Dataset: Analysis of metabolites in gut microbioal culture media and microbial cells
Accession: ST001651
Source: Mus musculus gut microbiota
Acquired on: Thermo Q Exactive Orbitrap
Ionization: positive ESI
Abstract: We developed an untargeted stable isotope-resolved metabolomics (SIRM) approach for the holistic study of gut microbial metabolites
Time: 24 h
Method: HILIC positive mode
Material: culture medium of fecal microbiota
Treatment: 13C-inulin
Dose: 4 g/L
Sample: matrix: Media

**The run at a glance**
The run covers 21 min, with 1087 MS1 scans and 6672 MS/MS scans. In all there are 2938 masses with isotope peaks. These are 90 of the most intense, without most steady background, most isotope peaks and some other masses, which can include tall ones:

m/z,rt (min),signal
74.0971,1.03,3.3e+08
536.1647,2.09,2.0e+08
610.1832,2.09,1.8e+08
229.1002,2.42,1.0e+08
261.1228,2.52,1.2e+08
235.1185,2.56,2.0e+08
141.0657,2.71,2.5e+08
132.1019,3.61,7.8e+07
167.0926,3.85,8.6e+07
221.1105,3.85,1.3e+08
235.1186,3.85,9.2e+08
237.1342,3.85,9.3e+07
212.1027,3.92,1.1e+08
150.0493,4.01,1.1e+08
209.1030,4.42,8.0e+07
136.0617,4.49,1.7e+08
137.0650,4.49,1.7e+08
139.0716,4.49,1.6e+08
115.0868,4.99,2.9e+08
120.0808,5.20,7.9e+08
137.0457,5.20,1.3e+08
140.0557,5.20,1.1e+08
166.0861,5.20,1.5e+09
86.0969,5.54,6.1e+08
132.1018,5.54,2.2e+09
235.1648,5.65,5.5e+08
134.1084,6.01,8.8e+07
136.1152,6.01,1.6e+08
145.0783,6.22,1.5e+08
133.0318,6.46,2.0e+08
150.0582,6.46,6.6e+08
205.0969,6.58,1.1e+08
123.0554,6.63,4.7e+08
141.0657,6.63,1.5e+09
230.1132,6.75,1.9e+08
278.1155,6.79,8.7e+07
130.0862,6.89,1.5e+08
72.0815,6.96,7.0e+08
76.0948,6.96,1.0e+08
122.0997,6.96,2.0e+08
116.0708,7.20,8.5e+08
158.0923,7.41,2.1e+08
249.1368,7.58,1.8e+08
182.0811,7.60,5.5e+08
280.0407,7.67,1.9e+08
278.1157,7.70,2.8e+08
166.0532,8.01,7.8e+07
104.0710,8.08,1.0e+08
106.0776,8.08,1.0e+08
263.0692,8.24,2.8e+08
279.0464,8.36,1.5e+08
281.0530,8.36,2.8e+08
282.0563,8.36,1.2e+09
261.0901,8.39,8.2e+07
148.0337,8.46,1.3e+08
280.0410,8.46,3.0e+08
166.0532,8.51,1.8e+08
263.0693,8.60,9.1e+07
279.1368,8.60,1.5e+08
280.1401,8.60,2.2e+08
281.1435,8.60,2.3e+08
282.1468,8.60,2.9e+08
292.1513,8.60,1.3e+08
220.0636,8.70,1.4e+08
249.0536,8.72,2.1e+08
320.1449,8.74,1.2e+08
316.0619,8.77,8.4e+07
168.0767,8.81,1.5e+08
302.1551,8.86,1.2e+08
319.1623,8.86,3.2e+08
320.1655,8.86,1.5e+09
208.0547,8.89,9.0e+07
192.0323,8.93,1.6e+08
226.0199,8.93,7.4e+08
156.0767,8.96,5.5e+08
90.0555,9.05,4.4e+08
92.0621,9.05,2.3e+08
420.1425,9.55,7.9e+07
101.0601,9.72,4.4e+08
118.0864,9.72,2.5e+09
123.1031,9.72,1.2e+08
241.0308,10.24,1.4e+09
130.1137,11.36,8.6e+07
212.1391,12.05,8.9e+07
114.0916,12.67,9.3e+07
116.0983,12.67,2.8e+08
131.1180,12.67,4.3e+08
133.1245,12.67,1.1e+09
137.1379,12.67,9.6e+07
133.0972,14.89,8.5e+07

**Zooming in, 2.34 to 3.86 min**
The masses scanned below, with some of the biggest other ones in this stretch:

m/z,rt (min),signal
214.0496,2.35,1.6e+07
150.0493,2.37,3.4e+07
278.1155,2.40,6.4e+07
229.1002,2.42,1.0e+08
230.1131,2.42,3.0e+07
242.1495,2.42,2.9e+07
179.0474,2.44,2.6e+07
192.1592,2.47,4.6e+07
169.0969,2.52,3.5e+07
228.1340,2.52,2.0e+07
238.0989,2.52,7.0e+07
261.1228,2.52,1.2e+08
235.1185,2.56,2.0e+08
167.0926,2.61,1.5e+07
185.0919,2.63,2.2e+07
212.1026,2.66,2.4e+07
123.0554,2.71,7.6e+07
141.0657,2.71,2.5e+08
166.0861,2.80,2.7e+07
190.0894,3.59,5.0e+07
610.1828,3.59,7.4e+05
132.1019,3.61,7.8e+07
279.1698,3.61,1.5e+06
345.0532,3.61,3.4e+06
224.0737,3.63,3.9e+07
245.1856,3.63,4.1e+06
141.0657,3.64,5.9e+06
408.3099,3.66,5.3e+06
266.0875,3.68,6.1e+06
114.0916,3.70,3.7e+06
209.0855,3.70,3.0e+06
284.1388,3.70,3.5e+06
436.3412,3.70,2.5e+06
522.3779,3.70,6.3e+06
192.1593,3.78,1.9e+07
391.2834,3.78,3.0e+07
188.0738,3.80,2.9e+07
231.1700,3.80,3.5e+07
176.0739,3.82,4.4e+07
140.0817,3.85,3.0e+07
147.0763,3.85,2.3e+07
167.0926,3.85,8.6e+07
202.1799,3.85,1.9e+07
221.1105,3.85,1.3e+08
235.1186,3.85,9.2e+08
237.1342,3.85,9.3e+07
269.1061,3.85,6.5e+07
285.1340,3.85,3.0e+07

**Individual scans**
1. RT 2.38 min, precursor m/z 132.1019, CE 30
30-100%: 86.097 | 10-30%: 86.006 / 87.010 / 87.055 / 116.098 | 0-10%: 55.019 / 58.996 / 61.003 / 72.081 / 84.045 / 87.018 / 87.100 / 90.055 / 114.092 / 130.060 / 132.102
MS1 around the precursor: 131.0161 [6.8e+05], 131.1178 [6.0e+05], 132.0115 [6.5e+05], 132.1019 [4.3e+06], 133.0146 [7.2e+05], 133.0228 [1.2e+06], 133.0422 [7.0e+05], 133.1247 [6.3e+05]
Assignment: The ion is C6H14NO2+. Possibly formed in the source. (p = 1.00).
Fragment ions:
132.102: C6H14NO2+ (precursor)
114.092: C6H12NO+
90.055: C3H8NO2+
86.097: C5H12N+
84.045: C4H6NO+
72.081: C4H10N+
55.019: C3H3O+

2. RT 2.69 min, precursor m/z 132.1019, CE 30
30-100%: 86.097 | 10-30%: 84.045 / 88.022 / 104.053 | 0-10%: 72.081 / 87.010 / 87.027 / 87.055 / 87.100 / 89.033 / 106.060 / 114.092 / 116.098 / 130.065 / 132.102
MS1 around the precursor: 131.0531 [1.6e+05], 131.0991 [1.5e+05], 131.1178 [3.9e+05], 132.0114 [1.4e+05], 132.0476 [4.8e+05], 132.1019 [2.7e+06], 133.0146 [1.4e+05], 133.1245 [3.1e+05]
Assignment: The ion is C6H14NO2+. (p = 1.00).
Fragment ions:
132.102: C6H14NO2+ (precursor)
114.092: C6H12NO+
86.097: C5H12N+
84.045: C4H6NO+
72.081: C4H10N+
Candidates for C6H13NO2 [M+H]+, with the chance of each:
0.07 Leucine, CC(C)CC(N)C(=O)O
0.05 Isoleucine, CCC(C)C(N)C(=O)O
0.04 2-(propylamino)propanoic acid, CCCNC(C)C(=O)O
0.84 none of these

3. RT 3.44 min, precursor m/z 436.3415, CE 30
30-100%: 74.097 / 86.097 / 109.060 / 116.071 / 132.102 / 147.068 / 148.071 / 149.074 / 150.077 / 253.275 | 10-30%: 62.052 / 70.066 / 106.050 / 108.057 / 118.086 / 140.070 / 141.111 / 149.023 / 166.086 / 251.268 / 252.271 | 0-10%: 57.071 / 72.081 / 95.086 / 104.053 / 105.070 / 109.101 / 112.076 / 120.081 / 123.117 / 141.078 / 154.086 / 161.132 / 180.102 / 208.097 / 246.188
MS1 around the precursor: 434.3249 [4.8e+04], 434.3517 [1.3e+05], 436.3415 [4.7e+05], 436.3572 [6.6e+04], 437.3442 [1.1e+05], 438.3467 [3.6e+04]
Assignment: Best ion formula, uncertain: C26H46NO4+. (p = 0.60).
Fragment ions:
208.097: C11H14NO3+
180.102: C10H14NO2+
166.086: C9H12NO2+
161.132: C12H17+
154.086: C8H12NO2+
150.077: C5H12NO4+
149.023: C8H5O3+
147.068: C9H9NO+•
140.070: C7H10NO2+
132.102: C6H14NO2+
123.117: C9H15+
120.081: C8H10N+
118.086: C5H12NO2+
116.071: C5H10NO2+
112.076: C6H10NO+
109.101: C8H13+
108.057: C7H8O+•
106.050: C3H8NO3+
105.070: C8H9+
95.086: C7H11+
86.097: C5H12N+
74.097: C4H12N+
72.081: C4H10N+
70.066: C4H8N+
57.071: C4H9+

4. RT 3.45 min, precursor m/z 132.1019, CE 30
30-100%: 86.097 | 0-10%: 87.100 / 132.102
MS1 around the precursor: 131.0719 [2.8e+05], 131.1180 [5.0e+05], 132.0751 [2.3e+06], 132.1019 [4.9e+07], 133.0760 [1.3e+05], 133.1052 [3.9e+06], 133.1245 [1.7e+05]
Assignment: C6H14NO2+; most likely C6H13NO2 as [M+H]+. No structure assigned. (p = 0.99). Likely class: Carboxylic acids and derivatives.
Fragment ions:
132.102: C6H14NO2+ (precursor)
86.097: C5H12N+
Candidates for C6H13NO2 [M+H]+, with the chance of each:
0.38 Leucine, CC(C)CC(N)C(=O)O
0.09 Isoleucine, CCC(C)C(N)C(=O)O
0.53 none of these

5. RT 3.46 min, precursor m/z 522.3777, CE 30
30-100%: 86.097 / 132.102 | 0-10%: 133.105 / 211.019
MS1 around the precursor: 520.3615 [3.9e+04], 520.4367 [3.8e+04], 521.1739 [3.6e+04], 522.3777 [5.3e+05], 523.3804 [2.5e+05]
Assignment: Best ion formula, uncertain: C30H52NO6+. (p = 0.84).
Fragment ions:
132.102: C6H14NO2+
86.097: C5H12N+
Candidates for C30H51NO6 [M+H]+, with the chance of each:
0.10 CCC(C)C(NC1CCC2(C)C(C1)CC(O)C1C2CC(O)C2(C)C(C(C)CCC(=O)O)CCC12)C(=O)O
0.04 CC(C)CC(NC1CCC2(C)C(C1)CC(O)C1C2CC(O)C2(C)C(C(C)CCC(=O)O)CCC12)C(=O)O
0.03 CC(C)CC(NC(=O)CCC(C)C1CCC2C3C(O)C(O)C4CC(O)CCC4(C)C3CCC12C)C(=O)O (in silico)
0.83 none of these

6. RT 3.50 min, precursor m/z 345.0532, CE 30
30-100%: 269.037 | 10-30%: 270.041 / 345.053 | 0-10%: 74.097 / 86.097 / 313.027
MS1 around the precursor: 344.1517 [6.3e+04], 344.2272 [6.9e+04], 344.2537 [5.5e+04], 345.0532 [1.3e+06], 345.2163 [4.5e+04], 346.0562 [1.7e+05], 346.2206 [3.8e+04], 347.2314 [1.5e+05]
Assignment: Formula candidates: C16H13N2O5S+, score 0.25. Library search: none.

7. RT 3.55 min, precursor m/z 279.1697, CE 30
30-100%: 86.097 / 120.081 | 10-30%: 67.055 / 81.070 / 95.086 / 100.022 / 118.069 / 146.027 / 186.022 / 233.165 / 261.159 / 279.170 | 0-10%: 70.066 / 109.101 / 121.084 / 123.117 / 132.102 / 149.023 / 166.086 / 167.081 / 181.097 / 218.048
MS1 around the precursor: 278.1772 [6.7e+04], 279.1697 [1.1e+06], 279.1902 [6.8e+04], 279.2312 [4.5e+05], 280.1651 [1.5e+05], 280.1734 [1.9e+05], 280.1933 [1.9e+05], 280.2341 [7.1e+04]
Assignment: C15H23N2O3+; most likely C15H22N2O3 as [M+H]+. No structure assigned. (p = 0.97). Likely class: Carboxylic acids and derivatives.
Fragment ions:
279.170: C15H23N2O3+ (precursor)
261.159: C15H21N2O2+
233.165: C14H21N2O+
181.097: C9H13N2O2+
167.081: C8H11N2O2+
166.086: C9H12NO2+
149.023: C8H5O3+
132.102: C6H14NO2+
123.117: C9H15+
120.081: C8H10N+
109.101: C8H13+
95.086: C7H11+
86.097: C5H12N+
81.070: C6H9+
70.066: C4H8N+
67.055: C5H7+

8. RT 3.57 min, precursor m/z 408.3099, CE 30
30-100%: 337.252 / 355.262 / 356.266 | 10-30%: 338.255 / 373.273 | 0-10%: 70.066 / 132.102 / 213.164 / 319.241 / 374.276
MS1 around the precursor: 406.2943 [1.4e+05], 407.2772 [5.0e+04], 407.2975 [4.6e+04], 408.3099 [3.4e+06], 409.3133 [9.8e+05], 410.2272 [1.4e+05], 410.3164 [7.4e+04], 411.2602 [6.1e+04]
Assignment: [M+NH4]+ of C24H38O4; a weak lead is 7alpha-hydroxy-3-oxo-5beta-cholan-24-oate, CC(CCC(=O)O)C1CCC2C3C(O)CC4CC(=O)CCC4(C)C3CCC12C or something close to it. (p = 0.67). Likely class: Steroids and steroid derivatives.
Fragment ions:
373.273: C24H37O3+
355.262: C24H35O2+
337.252: C24H33O+
319.241: C24H31+
213.164: C16H21+
Candidates for C24H38O4 [M+NH4]+, with the chance of each:
0.31 7alpha-hydroxy-3-oxo-5beta-cholan-24-oate, CC(CCC(=O)O)C1CCC2C3C(O)CC4CC(=O)CCC4(C)C3CCC12C
0.24 12alpha-hydroxy-3-oxo-5beta-cholan-24-oate, CC(CCC(=O)O)C1CCC2C3CCC4CC(=O)CCC4(C)C3CC(O)C12C
0.06 3beta-Hydroxy-11-oxo-5beta-cholan-24-oic Acid, CC(CCC(=O)O)C1CCC2C3CCC4CC(O)CCC4(C)C3C(=O)CC12C
0.05 CC(CCC(=O)O)C1CCC2C3CC(=O)C4CC(O)CCC4(C)C3CCC12C
0.34 none of these

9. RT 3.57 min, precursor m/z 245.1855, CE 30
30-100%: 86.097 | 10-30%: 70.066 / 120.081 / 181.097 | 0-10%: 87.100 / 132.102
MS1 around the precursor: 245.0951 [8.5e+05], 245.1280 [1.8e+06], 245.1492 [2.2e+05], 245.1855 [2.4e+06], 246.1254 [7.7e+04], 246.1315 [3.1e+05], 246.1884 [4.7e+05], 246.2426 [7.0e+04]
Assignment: C12H25N2O3+; most likely C12H24N2O3 as [M+H]+. No structure assigned. (p = 0.99). Likely class: Carboxylic acids and derivatives.
Fragment ions:
132.102: C6H14NO2+
120.081: C8H10N+
86.097: C5H12N+
70.066: C4H8N+

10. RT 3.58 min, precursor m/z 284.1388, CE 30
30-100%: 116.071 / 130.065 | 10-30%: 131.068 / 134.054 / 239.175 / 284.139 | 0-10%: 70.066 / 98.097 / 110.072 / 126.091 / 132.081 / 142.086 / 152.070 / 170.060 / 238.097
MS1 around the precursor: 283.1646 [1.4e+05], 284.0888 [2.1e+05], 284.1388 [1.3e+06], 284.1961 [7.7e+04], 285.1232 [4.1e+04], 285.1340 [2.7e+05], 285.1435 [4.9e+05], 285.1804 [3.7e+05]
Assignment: [M+H]+ of C16H17N3O2; a weak lead is cyclo(L-Trp-L-Pro), O=C1NC(Cc2c[nH]c3ccccc23)C(=O)N2CCCC12 or something close to it. (p = 0.54). Likely class: Carboxylic acids and derivatives.
Fragment ions:
284.139: C16H18N3O2+ (precursor)
238.097: C14H12N3O+
170.060: C11H8NO+
152.070: C8H10NO2+
142.086: C7H12NO2+
132.081: C9H10N+
130.065: C9H8N+
126.091: C7H12NO+
116.071: C5H10NO2+
110.072: C5H8N3+
98.097: C6H12N+
70.066: C4H8N+

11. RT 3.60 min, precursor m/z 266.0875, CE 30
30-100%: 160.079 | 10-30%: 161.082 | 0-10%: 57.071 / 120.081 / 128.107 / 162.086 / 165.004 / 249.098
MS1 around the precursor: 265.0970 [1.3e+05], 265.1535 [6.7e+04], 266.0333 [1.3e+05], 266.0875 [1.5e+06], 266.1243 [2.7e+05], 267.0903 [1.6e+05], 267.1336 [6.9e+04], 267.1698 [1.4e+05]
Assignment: Formula candidates: C10H20NO3S2+, score 0.64. If C10H20NO3S2+: assigned product ions: 165.004 C5H9O2S2+, 160.079 C7H14NOS+, 128.107 C7H14NO+, 120.081 C8H10N+, 57.071 C4H9+. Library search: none.

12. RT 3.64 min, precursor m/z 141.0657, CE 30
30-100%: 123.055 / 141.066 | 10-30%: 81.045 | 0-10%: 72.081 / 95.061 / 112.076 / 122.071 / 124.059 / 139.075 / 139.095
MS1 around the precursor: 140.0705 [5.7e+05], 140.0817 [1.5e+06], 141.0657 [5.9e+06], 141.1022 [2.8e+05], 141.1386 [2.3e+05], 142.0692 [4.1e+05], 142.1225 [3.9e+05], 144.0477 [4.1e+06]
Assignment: C6H9N2O2+; most likely C6H8N2O2 as [M+H]+. No structure assigned. A better scan would help confirm this. (p = 0.90).
Fragment ions:
141.066: C6H9N2O2+ (precursor)
123.055: C6H7N2O+
95.061: C5H7N2+
81.045: C4H5N2+
Candidates for C6H8N2O2 [M+H]+, with the chance of each:
0.17 imidazole propionate, O=C(O)CCc1c[nH]cn1
0.83 none of these

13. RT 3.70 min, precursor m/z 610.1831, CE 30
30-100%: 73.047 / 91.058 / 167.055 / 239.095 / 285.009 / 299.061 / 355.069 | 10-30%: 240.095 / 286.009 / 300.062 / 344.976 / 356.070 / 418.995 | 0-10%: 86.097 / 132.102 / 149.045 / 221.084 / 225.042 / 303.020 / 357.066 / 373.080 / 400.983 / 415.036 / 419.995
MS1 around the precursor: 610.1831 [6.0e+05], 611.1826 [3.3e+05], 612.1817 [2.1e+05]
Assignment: Reads as siloxane background ion. (p = 0.95)

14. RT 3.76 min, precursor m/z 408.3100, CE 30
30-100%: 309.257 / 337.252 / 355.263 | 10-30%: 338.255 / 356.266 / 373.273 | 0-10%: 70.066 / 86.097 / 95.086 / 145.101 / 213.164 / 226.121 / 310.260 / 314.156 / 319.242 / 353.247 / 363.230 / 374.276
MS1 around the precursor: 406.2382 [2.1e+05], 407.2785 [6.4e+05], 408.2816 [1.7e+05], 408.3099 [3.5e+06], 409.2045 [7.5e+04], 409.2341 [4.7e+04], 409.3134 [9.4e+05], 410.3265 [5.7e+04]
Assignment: Tentatively 12-Ketolithocholic acid, CC(CCC(=O)O)C1CCC2C3CCC4CC(O)CCC4(C)C3CC(=O)C12C (C24H38O4, [M+NH4]+). (p = 0.56). Likely class: Steroids and steroid derivatives.
Fragment ions:
373.273: C24H37O3+
355.263: C24H35O2+
337.252: C24H33O+
319.242: C24H31+
309.257: C23H33+
213.164: C16H21+
145.101: C11H13+
95.086: C7H11+
Candidates for C24H38O4 [M+NH4]+, with the chance of each:
0.56 12-Ketolithocholic acid, CC(CCC(=O)O)C1CCC2C3CCC4CC(O)CCC4(C)C3CC(=O)C12C
0.07 7beta-Hydroxy-12-oxo-5beta-cholan-24-oic Acid, CC(CCC(=O)O)C1CCC2C3C(O)CC4CCCCC4(C)C3CC(=O)C12C
0.06 3a,7k-chenodeoxy-cholic-acid, CC(CCC(=O)O)C1CCC2C3C(=O)CC4CC(O)CCC4(C)C3CCC12C
0.31 none of these

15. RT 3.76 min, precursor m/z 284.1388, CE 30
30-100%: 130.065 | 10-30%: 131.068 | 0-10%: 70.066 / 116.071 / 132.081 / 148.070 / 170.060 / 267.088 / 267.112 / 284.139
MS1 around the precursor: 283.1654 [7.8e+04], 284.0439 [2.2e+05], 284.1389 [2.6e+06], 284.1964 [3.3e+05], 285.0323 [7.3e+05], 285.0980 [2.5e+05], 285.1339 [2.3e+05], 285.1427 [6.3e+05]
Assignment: cyclo(L-Trp-L-Pro), C16H17N3O2, [M+H]+, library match (level 2). SMILES O=C1NC(Cc2c[nH]c3ccccc23)C(=O)N2CCCC12. (Carboxylic acids and derivatives).
Fragment ions:
284.139: C16H18N3O2+ (precursor)
170.060: C11H8NO+
132.081: C9H10N+ (piece *Cc1c[nH]c2ccccc12)
130.065: C9H8N+ indolylmethyl (quinolinium)

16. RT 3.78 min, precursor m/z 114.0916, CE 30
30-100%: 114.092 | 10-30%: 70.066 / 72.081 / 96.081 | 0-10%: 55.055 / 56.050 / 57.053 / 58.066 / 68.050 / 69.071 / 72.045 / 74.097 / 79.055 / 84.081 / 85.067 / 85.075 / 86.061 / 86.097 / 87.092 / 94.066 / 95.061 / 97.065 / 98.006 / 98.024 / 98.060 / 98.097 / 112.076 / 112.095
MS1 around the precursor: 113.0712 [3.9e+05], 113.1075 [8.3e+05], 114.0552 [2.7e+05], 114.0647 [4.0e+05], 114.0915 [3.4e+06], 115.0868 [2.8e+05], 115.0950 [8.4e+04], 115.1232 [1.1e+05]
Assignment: This mass peaks at the same time as that of scan 4, and together they fit one molecule, C6H13NO2, as [M+H]+ there and [M+H-H2O]+ here. That would make the ion C6H12NO+.
Fragment ions:
114.092: C6H12NO+ (precursor)
98.060: C5H8NO+
97.065: C6H9O+
96.081: C6H10N+
86.097: C5H12N+
86.061: C4H8NO+
84.081: C5H10N+
79.055: C6H7+
72.081: C4H10N+
72.045: C3H6NO+
70.066: C4H8N+
69.071: C5H9+
68.050: C4H6N+
58.066: C3H8N+
56.050: C3H6N+
55.055: C4H7+

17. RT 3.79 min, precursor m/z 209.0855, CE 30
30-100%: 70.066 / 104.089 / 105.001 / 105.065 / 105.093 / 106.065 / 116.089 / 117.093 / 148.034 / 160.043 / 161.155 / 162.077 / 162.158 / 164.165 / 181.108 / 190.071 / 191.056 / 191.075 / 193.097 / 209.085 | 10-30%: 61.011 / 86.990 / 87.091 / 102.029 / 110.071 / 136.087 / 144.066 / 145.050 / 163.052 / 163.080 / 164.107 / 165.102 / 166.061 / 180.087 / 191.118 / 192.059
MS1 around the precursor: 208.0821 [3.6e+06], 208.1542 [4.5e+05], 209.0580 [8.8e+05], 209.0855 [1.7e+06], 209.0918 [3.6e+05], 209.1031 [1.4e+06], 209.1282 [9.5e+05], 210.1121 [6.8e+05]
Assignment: Losses from the precursor: H2O to 191.075. By mass alone: 136.087 C7H10N3+, 110.071 C5H8N3+, 106.065 C7H8N+, 70.066 C4H8N+. Often a marker: 110.071 (histidine immonium), 70.066 (proline immonium); isomers are possible. No confident formula. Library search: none. The spectrum may be mixed.

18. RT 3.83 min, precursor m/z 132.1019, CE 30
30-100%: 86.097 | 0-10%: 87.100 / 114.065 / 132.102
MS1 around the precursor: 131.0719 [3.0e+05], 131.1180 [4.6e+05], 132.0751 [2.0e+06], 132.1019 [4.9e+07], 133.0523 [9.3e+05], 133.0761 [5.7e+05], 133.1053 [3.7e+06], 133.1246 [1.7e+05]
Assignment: The ion is C6H14NO2+. (p = 1.00). Likely class: Carboxylic acids and derivatives. Possibly formed in the source.
Fragment ions:
132.102: C6H14NO2+ (precursor)
86.097: C5H12N+

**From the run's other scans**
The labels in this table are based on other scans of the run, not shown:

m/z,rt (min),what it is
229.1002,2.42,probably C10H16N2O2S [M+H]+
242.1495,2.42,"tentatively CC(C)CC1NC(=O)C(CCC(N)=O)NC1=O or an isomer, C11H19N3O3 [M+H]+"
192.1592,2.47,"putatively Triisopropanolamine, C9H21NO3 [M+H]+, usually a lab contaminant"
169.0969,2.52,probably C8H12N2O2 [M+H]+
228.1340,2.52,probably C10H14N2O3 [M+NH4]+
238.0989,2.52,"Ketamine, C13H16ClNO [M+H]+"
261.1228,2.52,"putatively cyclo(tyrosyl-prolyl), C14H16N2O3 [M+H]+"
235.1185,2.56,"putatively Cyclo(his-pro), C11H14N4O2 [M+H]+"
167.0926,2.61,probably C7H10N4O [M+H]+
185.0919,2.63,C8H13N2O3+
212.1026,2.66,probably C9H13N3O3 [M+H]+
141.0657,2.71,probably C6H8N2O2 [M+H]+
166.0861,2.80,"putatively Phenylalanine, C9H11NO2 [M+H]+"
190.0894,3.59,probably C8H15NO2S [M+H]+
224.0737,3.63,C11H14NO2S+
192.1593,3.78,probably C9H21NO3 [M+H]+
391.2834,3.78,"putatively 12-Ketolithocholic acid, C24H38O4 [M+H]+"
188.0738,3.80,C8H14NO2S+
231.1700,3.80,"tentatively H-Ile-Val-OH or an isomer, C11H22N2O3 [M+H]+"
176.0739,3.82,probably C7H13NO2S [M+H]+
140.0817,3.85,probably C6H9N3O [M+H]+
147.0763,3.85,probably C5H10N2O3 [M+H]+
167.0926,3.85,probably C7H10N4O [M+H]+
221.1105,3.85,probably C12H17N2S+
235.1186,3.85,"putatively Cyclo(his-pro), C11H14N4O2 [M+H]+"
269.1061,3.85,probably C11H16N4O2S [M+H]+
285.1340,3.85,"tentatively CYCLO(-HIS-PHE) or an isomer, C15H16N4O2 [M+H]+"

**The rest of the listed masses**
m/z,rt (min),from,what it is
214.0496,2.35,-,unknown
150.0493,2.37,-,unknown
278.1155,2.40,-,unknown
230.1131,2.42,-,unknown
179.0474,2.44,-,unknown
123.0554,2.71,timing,probably [M+H-H2O]+ of the molecule that gives 141.0657 (C6H8N2O2)
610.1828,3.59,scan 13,probably a siloxane background ion
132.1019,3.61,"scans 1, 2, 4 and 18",probably C6H13NO2 [M+H]+
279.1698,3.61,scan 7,probably C15H22N2O3 [M+H]+
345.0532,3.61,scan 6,unknown
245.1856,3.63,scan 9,probably C12H24N2O3 [M+H]+
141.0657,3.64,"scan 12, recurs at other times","probably C6H8N2O2 [M+H]+ (perhaps background, or a peak's tail)"
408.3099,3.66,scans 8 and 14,"tentatively 7alpha-hydroxy-3-oxo-5beta-cholan-24-oate or an isomer, C24H38O4 [M+NH4]+"
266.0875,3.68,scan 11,unknown
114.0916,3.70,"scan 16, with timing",probably [M+H-H2O]+ of the molecule that gives 132.1019 (C6H13NO2)
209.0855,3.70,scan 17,unknown
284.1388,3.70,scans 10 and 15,"putatively cyclo(L-Trp-L-Pro), C16H17N3O2 [M+H]+"
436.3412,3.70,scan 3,tentatively C26H46NO4+
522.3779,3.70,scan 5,tentatively C30H52NO6+
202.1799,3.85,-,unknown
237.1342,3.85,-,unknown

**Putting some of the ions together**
- At 2.71 min, 2 masses probably come from one molecule, C6H8N2O2: 141.0657 [M+H]+ and 123.0554 [M+H-H2O]+.
- At 3.61 min, 2 masses probably come from one molecule, C6H13NO2: 132.1019 [M+H]+ and 114.0916 [M+H-H2O]+.